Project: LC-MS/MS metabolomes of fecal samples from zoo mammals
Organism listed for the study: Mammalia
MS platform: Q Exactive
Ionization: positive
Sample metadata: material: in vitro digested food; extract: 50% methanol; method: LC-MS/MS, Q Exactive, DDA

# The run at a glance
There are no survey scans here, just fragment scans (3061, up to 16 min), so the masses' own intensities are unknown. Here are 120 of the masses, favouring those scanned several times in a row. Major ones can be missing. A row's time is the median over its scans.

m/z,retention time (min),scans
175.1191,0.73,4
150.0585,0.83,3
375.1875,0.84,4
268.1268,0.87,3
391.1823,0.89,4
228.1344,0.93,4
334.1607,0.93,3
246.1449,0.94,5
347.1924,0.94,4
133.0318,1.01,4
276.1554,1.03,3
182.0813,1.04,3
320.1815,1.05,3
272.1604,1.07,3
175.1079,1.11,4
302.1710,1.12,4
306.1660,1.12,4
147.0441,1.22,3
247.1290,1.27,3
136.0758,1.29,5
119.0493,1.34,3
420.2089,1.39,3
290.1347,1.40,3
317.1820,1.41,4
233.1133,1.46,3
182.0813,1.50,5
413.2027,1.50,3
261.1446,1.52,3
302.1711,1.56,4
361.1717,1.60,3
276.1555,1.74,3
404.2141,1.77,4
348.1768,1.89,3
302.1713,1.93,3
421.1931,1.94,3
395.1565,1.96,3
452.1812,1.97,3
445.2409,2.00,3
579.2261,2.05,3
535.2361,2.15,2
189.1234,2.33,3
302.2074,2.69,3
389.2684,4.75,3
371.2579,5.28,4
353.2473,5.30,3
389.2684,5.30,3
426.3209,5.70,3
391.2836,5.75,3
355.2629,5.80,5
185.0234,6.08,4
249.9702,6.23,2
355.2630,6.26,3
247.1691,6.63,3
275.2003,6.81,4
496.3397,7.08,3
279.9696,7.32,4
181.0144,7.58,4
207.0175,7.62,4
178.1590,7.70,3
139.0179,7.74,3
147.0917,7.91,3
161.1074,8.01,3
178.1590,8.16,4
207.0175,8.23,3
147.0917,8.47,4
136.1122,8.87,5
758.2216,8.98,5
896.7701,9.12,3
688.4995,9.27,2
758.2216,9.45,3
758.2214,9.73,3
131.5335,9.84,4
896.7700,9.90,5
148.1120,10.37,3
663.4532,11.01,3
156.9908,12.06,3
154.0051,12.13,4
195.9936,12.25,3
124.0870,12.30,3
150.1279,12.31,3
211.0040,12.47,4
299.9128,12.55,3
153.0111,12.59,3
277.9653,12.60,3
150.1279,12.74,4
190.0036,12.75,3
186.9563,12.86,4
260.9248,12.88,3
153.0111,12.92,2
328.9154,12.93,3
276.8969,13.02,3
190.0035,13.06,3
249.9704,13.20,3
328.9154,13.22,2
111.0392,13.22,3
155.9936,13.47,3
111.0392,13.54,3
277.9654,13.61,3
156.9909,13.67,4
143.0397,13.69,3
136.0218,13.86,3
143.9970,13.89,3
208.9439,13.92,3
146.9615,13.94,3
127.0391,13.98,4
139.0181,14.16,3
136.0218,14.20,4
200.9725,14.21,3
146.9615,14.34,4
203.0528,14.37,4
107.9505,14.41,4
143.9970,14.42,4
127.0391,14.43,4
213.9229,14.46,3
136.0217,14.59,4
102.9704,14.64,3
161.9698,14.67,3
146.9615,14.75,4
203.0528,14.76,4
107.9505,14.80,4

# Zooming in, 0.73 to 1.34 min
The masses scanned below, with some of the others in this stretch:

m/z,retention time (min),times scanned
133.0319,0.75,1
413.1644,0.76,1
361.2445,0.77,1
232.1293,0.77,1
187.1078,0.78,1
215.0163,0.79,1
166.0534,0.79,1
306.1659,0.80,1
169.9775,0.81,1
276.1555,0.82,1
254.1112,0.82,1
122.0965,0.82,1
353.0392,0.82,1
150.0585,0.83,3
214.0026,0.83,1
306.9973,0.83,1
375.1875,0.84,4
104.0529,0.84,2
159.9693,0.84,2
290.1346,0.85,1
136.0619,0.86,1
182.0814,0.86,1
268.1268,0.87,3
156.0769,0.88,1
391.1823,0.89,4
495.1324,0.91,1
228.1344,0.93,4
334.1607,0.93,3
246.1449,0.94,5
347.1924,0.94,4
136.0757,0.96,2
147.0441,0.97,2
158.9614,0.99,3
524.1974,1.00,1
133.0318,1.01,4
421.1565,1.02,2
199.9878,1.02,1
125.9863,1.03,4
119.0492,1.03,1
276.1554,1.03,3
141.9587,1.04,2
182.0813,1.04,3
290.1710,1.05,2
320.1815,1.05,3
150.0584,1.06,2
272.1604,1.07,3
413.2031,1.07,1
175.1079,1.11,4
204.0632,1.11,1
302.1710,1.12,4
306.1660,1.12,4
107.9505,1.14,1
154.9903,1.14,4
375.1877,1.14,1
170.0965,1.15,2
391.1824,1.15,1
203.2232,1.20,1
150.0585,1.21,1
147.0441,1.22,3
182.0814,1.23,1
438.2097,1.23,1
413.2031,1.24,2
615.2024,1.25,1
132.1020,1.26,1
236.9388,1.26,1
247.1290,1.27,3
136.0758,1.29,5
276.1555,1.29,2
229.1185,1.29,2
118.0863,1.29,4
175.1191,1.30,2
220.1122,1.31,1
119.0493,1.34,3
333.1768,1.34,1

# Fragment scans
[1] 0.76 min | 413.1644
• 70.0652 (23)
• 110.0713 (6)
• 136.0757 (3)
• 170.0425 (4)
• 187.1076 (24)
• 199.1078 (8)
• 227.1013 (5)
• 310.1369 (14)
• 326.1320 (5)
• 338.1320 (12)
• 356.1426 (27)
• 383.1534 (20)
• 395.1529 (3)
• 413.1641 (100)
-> Ion formula probably C15H26N4NaO8+.
Peak formulas, by exact mass:
- 413.1641 C15H26N4NaO8+ precursor
- 395.1529 C15H24N4NaO7+ (loss of H2O)
- 383.1534 C14H24N4NaO7+ (loss of CH2O)
- 356.1426 C13H23N3NaO7+ (loss of C2H3NO)
- 338.1320 C13H21N3NaO6+ (loss of C2H5NO2)
- 326.1320 C12H21N3NaO6+ (loss of C3H5NO2)
- 310.1369 C12H21N3NaO5+ (loss of C3H5NO3)
- 199.1078 C9H15N2O3+
- 187.1076 C8H15N2O3+
- 170.0425 C5H9NNaO4+
- 136.0757 C8H10NO+
- 110.0713 C5H8N3+
- 70.0652 C4H8N+
Chance of each structure for C15H26N4O8 [M+Na]+:
- CC(C)C(NC(=O)C(N)CO)C(=O)NC(CCC(=O)O)C(=O)NCC(=O)O (in silico) (13%)
- not listed (87%)

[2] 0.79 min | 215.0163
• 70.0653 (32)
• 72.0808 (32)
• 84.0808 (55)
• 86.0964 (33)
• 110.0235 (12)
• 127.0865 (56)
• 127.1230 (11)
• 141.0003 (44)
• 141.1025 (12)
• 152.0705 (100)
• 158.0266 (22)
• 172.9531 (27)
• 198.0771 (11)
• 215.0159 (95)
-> Fragments with one fitting formula: 110.0235 C5H4NO2+.

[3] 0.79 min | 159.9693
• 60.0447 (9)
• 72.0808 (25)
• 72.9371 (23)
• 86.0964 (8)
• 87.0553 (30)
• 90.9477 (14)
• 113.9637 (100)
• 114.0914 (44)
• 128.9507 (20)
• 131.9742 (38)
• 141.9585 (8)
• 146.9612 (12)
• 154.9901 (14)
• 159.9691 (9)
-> Reads as inorganic or metal-containing ion.

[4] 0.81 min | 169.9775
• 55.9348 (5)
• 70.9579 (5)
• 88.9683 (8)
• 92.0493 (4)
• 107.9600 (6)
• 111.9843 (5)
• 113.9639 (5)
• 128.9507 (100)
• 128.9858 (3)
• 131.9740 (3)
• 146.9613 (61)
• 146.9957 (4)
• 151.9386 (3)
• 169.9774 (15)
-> Reads as inorganic or metal-containing ion.

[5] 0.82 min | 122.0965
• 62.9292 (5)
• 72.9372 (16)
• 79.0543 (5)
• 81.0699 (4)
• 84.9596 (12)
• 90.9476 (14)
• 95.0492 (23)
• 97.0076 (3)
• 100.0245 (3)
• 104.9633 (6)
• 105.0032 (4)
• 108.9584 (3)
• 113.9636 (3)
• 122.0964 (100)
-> Ion formula probably C8H12N+. Another ion of the same compound would help confirm this.

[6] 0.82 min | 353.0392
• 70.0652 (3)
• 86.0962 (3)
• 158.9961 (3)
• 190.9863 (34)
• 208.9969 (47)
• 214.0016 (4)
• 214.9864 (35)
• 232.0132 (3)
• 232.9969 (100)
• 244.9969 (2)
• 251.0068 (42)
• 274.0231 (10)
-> Reads as metal adduct ion.

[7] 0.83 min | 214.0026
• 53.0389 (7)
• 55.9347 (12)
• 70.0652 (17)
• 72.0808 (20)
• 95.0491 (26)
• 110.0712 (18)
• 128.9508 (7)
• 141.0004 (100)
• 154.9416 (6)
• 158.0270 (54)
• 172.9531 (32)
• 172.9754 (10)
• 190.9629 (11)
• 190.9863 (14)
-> Reads as inorganic or metal-containing ion. A better scan would help confirm this.

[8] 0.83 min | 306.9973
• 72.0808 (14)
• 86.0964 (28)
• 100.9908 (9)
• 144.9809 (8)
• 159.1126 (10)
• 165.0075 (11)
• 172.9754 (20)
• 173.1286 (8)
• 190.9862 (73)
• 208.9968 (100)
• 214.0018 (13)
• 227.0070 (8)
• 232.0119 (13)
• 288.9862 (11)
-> Neutral losses: H2O to 288.9862. Fragments with one fitting formula: 86.0964 C5H12N+, 72.0808 C4H10N+. Possible markers: 86.0964 (leucine or isoleucine immonium).

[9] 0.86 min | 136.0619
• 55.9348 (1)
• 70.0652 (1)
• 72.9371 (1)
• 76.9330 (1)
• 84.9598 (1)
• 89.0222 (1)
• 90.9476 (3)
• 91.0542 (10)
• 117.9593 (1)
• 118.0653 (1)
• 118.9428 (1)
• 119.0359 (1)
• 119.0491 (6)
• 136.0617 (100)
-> Composition C5H6N5+; not identified further.

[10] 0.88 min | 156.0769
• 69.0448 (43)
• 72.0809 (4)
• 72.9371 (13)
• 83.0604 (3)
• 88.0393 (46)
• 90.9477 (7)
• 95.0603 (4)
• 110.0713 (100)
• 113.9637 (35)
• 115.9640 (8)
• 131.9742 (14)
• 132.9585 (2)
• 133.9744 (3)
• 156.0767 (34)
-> [M+H]+ of C6H9N3O2, probably histidine, NC(Cc1c[nH]cn1)C(=O)O. Class: Carboxylic acids and derivatives. A better scan would help confirm this.
Peak formulas, by exact mass:
- 156.0767 C6H10N3O2+ precursor
- 110.0713 C5H8N3+ histidine immonium
- 95.0603 C5H7N2+ (loss of CH3NO2)
- 88.0393 C3H6NO2+ (loss of C3H4N2)
- 69.0448 C3H5N2+ (loss of C3H5NO2)
Chance of each structure for C6H9N3O2 [M+H]+:
- histidine, NC(Cc1c[nH]cn1)C(=O)O (84%)
- not listed (16%)

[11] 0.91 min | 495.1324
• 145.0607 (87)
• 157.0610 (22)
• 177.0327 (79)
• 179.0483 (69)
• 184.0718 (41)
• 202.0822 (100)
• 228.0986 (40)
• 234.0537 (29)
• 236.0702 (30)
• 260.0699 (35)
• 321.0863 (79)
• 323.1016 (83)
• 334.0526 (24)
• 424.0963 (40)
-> Fragments with one fitting formula: 157.0610 C6H9N2O3+, 145.0607 C5H9N2O3+.

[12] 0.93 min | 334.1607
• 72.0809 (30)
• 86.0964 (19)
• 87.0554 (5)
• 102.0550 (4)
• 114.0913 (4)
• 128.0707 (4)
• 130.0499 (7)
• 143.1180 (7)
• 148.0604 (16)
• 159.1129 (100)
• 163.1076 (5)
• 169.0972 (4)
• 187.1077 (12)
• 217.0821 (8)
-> Tentatively Ser-Val-Glu, CC(C)C(NC(=O)C(N)CO)C(=O)NC(CCC(=O)O)C(=O)O or a related isomer (C13H23N3O7, [M+H]+). Class: Polypeptides.
Peak formulas, by exact mass:
- 217.0821 C8H13N2O5+ (loss of C5H11NO2)
- 187.1077 C8H15N2O3+ (loss of C5H9NO4)
- 169.0972 C8H13N2O2+ (loss of C5H11NO5)
- 163.1076 C6H15N2O3+ (loss of C7H9NO4)
- 159.1129 C7H15N2O2+ (loss of C6H9NO5)
- 148.0604 C5H10NO4+ (loss of C8H14N2O3)
- 143.1180 C7H15N2O+ (loss of C6H9NO6)
- 130.0499 C5H8NO3+
- 128.0707 C6H10NO2+
- 114.0913 C6H12NO+
- 102.0550 C4H8NO2+
- 87.0554 C3H7N2O+
- 86.0964 C5H12N+
- 72.0809 C4H10N+

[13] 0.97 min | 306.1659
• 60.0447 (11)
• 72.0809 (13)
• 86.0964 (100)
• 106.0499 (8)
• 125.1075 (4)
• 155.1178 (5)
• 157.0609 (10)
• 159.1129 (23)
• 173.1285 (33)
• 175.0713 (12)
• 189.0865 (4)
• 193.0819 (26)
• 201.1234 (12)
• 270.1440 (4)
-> Tentatively Leu-Ser-Ser, CC(C)CC(N)C(=O)NC(CO)C(=O)NC(CO)C(=O)O or a related isomer (C12H23N3O6, [M+H]+). Class: Polypeptides.
Peak formulas, by exact mass:
- 201.1234 C9H17N2O3+ (loss of C3H7NO3)
- 193.0819 C6H13N2O5+ (loss of C6H11NO)
- 175.0713 C6H11N2O4+ (loss of C6H13NO2)
- 173.1285 C8H17N2O2+ (loss of C4H7NO4)
- 159.1129 C7H15N2O2+ (loss of C5H9NO4)
- 157.0609 C6H9N2O3+ (loss of C6H15NO3)
- 155.1178 C8H15N2O+ (loss of C4H9NO5)
- 125.1075 C7H13N2+ (loss of C5H11NO6)
- 106.0499 C3H8NO3+
- 86.0964 C5H12N+
- 72.0809 C4H10N+
- 60.0447 C2H6NO+
Chance of each structure for C12H23N3O6 [M+H]+:
- Leu-Ser-Ser, CC(C)CC(N)C(=O)NC(CO)C(=O)NC(CO)C(=O)O (39%)
- Ile-Ser-Ser, CCC(C)C(N)C(=O)NC(CO)C(=O)NC(CO)C(=O)O (8%)
- not listed (53%)

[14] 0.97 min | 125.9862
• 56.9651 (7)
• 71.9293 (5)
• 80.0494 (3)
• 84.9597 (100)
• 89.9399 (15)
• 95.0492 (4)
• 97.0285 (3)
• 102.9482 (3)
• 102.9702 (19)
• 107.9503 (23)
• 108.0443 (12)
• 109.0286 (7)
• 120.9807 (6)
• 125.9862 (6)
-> Reads as inorganic or metal-containing ion.

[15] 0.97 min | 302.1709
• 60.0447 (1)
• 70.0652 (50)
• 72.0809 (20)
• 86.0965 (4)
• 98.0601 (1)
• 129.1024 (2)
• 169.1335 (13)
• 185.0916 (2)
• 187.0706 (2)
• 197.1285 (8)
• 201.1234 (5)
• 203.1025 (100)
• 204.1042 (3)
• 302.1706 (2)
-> Tentatively Val-Pro-Ser, CC(C)C(N)C(=O)N1CCCC1C(=O)NC(CO)C(=O)O or a related isomer (C13H23N3O5, [M+H]+). Class: Polypeptides.
Peak formulas, by exact mass:
- 302.1706 C13H24N3O5+ precursor
- 203.1025 C8H15N2O4+ (loss of C5H9NO)
- 201.1234 C9H17N2O3+ (loss of C4H7NO2)
- 197.1285 C10H17N2O2+ (loss of C3H7NO3)
- 169.1335 C9H17N2O+ (loss of C4H7NO4)
- 72.0809 C4H10N+
- 70.0652 C4H8N+

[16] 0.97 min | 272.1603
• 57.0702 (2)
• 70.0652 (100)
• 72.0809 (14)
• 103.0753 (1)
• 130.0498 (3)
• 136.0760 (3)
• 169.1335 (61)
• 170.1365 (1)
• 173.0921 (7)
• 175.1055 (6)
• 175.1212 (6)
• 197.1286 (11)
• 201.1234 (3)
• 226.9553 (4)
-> Likely Pro-Val-Gly, CC(C)C(NC(=O)C1CCCN1)C(=O)NCC(=O)O or a close isomer (C12H21N3O4, [M+H]+). Class: Carboxylic acids and derivatives.
Peak formulas, by exact mass:
- 197.1286 C10H17N2O2+ (loss of C2H5NO2)
- 173.0921 C7H13N2O3+ (loss of C5H9NO)
- 169.1335 C9H17N2O+ (loss of C3H5NO3)
- 72.0809 C4H10N+
- 70.0652 C4H8N+

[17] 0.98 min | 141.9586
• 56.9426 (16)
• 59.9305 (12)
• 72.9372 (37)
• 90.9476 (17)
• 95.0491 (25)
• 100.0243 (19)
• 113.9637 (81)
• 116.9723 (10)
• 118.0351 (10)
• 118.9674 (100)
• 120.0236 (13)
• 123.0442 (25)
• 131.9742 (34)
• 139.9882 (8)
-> Reads as inorganic or metal-containing ion. A better scan would help confirm this.

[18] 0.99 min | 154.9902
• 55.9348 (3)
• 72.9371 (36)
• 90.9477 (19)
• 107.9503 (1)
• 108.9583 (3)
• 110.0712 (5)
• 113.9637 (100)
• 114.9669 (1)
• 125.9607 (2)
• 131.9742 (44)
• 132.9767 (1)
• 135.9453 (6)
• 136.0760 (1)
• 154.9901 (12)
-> Reads as inorganic or metal-containing ion.

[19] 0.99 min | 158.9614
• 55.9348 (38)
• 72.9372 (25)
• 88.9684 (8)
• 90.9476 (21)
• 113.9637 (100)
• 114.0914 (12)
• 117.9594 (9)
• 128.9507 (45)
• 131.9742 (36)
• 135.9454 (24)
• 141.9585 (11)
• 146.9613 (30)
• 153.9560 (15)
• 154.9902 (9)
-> Reads as salt cluster ion.

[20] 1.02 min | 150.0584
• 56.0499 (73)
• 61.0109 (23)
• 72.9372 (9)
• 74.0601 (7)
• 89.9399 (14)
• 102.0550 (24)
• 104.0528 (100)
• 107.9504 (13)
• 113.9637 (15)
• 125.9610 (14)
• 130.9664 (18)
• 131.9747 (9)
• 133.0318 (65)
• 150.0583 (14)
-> [M+H]+ of C5H11NO2S, probably Methionine, CSCCC(N)C(=O)O. Class: Carboxylic acids and derivatives.
Peak formulas, by exact mass:
- 150.0583 C5H12NO2S+ precursor
- 133.0318 C5H9O2S+ (loss of NH3)
- 104.0528 C4H10NS+ (loss of CH2O2)
- 102.0550 C4H8NO2+ (loss of CH4S)
- 74.0601 C3H8NO+ (loss of C2H4OS)
- 61.0109 C2H5S+ (loss of C3H7NO2)
- 56.0499 C3H6N+ (loss of C2H6O2S)
Chance of each structure for C5H11NO2S [M+H]+:
- Methionine, CSCCC(N)C(=O)O (89%)
- not listed (11%)

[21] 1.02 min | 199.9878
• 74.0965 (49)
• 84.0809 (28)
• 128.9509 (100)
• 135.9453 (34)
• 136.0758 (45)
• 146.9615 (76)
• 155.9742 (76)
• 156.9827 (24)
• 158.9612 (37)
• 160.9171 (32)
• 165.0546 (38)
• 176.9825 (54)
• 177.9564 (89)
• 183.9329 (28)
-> Reads as inorganic or metal-containing ion.

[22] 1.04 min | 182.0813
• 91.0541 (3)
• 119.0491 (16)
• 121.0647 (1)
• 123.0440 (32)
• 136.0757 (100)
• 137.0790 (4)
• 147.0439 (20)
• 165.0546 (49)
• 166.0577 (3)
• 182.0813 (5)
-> Level 2: Tyrosine | C9H11NO3 | [M+H]+ | NC(Cc1ccc(O)cc1)C(=O)O. (Organic acids and derivatives > Carboxylic acids and derivatives).
Peak formulas, by exact mass:
- 182.0813 C9H12NO3+ precursor
- 165.0546 C9H9O3+ (loss of NH3)
- 147.0439 C9H7O2+ (loss of H2O + NH3)
- 136.0757 C8H10NO+ (loss of CH2O2)
- 123.0440 C7H7O2+ (loss of C2H5NO)
- 121.0647 C8H9O+ (loss of CH3NO2)
- 119.0491 C8H7O+ (loss of CH5NO2)
- 91.0541 C7H7+ (loss of C2H5NO3)

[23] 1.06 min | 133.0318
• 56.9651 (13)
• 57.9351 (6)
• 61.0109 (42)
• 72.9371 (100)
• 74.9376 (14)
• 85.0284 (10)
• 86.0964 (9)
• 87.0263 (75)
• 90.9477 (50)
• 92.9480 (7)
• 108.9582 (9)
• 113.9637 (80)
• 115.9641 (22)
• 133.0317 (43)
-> Comes out with scan 20, and together they fit one molecule, C5H11NO2S, as [M+H]+ there and [M+H-NH3]+ here. So this ion is probably C5H9O2S+.

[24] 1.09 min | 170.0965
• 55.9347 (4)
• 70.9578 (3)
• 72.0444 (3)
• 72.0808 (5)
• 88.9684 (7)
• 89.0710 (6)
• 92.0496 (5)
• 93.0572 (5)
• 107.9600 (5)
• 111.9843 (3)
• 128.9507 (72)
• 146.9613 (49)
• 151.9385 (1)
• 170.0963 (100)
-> Ion formula probably C12H12N+. Much of the strong signal is not assigned to this ion.

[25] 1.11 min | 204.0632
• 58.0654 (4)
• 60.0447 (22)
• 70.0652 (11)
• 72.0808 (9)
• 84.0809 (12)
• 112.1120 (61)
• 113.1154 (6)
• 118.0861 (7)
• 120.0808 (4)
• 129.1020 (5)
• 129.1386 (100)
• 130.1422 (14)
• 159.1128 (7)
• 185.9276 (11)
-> Appears at about the same time as scan 22, and together they fit one molecule, C9H11NO3, as [M+H]+ there and [M+Na]+ here. That would make the ion C9H11NNaO3+.

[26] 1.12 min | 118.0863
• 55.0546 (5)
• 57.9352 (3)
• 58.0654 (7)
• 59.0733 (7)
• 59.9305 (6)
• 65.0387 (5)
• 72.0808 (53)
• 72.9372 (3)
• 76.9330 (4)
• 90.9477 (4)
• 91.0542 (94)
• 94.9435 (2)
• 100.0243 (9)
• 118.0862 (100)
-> Composition C5H12NO2+; not identified further. A better scan would help confirm this.

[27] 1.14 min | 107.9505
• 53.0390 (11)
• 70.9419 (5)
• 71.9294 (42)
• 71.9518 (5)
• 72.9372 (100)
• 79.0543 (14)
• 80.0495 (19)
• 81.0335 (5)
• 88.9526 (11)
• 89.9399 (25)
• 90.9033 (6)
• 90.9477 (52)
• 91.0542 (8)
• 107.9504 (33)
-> Reads as inorganic or metal-containing ion.

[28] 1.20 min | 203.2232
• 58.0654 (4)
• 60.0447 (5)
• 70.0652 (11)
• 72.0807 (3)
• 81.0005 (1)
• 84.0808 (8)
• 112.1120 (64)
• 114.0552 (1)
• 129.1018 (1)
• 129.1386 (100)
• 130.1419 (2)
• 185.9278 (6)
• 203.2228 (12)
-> Likely formula C10H26N4 ([M+H]+, ion C10H27N4+). Class: Organonitrogen compounds.
Peak formulas, by exact mass:
- 203.2228 C10H27N4+ precursor
- 129.1386 C7H17N2+ (loss of C3H10N2)
- 84.0808 C5H10N+
- 70.0652 C4H8N+

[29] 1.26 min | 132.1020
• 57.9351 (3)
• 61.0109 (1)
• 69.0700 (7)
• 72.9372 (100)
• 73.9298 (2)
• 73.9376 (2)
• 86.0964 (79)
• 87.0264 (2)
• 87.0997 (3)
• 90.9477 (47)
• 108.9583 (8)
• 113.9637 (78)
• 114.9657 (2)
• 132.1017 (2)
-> Likely formula C6H13NO2 ([M+H]+, ion C6H14NO2+). Much of the strong signal is not assigned to this ion.

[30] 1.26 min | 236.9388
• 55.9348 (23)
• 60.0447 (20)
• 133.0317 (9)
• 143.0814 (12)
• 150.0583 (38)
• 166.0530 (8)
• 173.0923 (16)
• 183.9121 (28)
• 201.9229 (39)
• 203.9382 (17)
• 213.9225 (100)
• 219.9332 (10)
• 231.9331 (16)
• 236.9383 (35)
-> Reads as inorganic or metal-containing ion.

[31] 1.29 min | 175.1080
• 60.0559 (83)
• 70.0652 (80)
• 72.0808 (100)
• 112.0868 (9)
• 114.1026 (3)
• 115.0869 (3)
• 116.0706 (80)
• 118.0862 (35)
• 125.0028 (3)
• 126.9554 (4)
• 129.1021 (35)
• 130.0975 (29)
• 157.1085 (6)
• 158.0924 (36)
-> Tentatively Gly-Val, CC(C)C(NC(=O)CN)C(=O)O or a related isomer (C7H14N2O3, [M+H]+). Class: Carboxylic acids and derivatives.
Peak formulas, by exact mass:
- 129.1021 C6H13N2O+ (loss of CH2O2)
- 118.0862 C5H12NO2+ (loss of C2H3NO)
- 116.0706 C5H10NO2+ (loss of C2H5NO)
- 72.0808 C4H10N+ (loss of C3H5NO3)
- 70.0652 C4H8N+ (loss of C3H7NO3)

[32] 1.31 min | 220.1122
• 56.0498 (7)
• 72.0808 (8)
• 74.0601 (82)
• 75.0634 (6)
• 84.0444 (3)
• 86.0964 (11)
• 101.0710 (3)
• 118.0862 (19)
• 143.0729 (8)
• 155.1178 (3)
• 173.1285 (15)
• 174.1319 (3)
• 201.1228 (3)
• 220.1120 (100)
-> Composition C16H14N+; not identified further. A better scan would help confirm this. Much of the strong signal is not assigned to this ion.

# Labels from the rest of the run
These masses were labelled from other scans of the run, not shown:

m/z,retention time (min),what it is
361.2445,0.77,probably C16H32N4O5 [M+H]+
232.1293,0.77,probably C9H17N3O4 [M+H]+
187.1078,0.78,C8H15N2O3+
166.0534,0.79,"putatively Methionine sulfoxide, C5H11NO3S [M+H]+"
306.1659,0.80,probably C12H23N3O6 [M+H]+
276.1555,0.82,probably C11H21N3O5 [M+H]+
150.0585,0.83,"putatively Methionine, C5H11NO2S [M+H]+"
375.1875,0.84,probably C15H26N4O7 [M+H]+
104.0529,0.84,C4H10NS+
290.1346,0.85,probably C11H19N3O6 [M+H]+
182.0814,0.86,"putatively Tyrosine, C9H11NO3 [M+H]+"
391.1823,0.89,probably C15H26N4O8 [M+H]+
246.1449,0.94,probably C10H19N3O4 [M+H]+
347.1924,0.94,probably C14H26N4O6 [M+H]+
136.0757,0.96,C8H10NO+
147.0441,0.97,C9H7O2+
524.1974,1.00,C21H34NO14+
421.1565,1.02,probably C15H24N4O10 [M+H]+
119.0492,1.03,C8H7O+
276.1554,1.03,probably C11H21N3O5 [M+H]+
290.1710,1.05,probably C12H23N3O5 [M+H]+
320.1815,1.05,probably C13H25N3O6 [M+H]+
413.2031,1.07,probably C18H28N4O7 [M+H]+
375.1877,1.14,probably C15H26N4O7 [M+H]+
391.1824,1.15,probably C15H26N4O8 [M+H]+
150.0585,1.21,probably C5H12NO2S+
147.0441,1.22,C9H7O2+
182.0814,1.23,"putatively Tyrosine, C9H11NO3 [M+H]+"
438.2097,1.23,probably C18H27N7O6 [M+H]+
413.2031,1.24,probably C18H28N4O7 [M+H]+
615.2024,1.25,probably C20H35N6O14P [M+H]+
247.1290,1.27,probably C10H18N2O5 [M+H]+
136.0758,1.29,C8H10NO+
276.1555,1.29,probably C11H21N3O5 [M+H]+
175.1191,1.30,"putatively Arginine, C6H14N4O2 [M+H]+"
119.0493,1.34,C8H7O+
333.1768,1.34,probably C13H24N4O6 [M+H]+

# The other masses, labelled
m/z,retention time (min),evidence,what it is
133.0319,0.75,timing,probably [M+H-NH3]+ of the molecule that gives 150.0585 (putatively Methionine)
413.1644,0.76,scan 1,tentatively C15H26N4NaO8+
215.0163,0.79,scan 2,no label
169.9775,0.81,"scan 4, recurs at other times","probably an inorganic or metal-containing ion (perhaps background, or a peak's tail)"
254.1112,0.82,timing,probably [M+Na]+ of the molecule that gives 232.1293 (C9H17N3O4)
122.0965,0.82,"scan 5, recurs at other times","tentatively C8H12N+ (perhaps background, or a peak's tail)"
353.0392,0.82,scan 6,probably a metal adduct ion
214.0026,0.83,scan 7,probably an inorganic or metal-containing ion
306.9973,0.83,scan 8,no label
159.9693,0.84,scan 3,probably an inorganic or metal-containing ion
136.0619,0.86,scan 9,probably C5H6N5+
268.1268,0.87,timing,probably [M+Na]+ of the molecule that gives 246.1449 (C10H19N3O4)
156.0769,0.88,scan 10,"likely histidine, C6H9N3O2 [M+H]+"
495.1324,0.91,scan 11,no label
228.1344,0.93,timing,probably [M+H-H2O]+ of the molecule that gives 246.1449 (C10H19N3O4)
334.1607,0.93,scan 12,"tentatively Ser-Val-Glu or an isomer, C13H23N3O7 [M+H]+"
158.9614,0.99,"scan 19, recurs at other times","probably a salt cluster ion (perhaps background, or a peak's tail)"
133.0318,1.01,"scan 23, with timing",probably [M+H-NH3]+ of the molecule that gives 150.0584 (likely Methionine)
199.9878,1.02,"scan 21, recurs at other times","probably an inorganic or metal-containing ion (perhaps background, or a peak's tail)"
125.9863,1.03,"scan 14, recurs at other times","probably an inorganic or metal-containing ion (perhaps background, or a peak's tail)"
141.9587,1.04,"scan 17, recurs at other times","probably an inorganic or metal-containing ion (perhaps background, or a peak's tail)"
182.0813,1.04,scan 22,"putatively Tyrosine, C9H11NO3 [M+H]+"
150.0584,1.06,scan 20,"likely Methionine, C5H11NO2S [M+H]+"
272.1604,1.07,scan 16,"likely Pro-Val-Gly or an isomer, C12H21N3O4 [M+H]+"
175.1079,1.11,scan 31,"tentatively Gly-Val or an isomer, C7H14N2O3 [M+H]+"
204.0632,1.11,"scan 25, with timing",probably [M+Na]+ of the molecule that gives 182.0813 (putatively Tyrosine)
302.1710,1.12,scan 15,"tentatively Val-Pro-Ser or an isomer, C13H23N3O5 [M+H]+"
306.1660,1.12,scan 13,"tentatively Leu-Ser-Ser or an isomer, C12H23N3O6 [M+H]+"
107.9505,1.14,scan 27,probably an inorganic or metal-containing ion
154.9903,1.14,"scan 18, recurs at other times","probably an inorganic or metal-containing ion (perhaps background, or a peak's tail)"
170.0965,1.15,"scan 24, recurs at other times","tentatively C12H12N+ (the spectrum may be mixed) (perhaps background, or a peak's tail)"
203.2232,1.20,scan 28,probably C10H26N4 [M+H]+
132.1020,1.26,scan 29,probably C6H13NO2 [M+H]+ (the spectrum may be mixed)
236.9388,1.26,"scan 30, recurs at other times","probably an inorganic or metal-containing ion (perhaps background, or a peak's tail)"
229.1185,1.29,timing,probably [M+H-H2O]+ of the molecule that gives 247.1290 (C10H18N2O5)
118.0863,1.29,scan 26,probably C5H12NO2+
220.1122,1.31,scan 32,probably C16H14N+ (the spectrum may be mixed)

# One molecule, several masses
- At 0.77 min, 2 masses probably come from one molecule, C9H17N3O4: 232.1293 [M+H]+ and 254.1112 [M+Na]+.
- At 0.83 min, 2 masses probably come from one molecule, putatively Methionine (C5H11NO2S): 150.0585 [M+H]+ and 133.0319 [M+H-NH3]+.
- At 0.94 min, 3 masses probably come from one molecule, C10H19N3O4: 246.1449 [M+H]+, 268.1268 [M+Na]+ and 228.1344 [M+H-H2O]+.
- At 1.04 min, 2 masses probably come from one molecule, putatively Tyrosine (C9H11NO3): 182.0813 [M+H]+ and 204.0632 [M+Na]+.
- At 1.06 min, 2 masses probably come from one molecule, likely Methionine (C5H11NO2S): 150.0584 [M+H]+ and 133.0318 [M+H-NH3]+.
- At 1.27 min, 2 masses probably come from one molecule, C10H18N2O5: 247.1290 [M+H]+ and 229.1185 [M+H-H2O]+.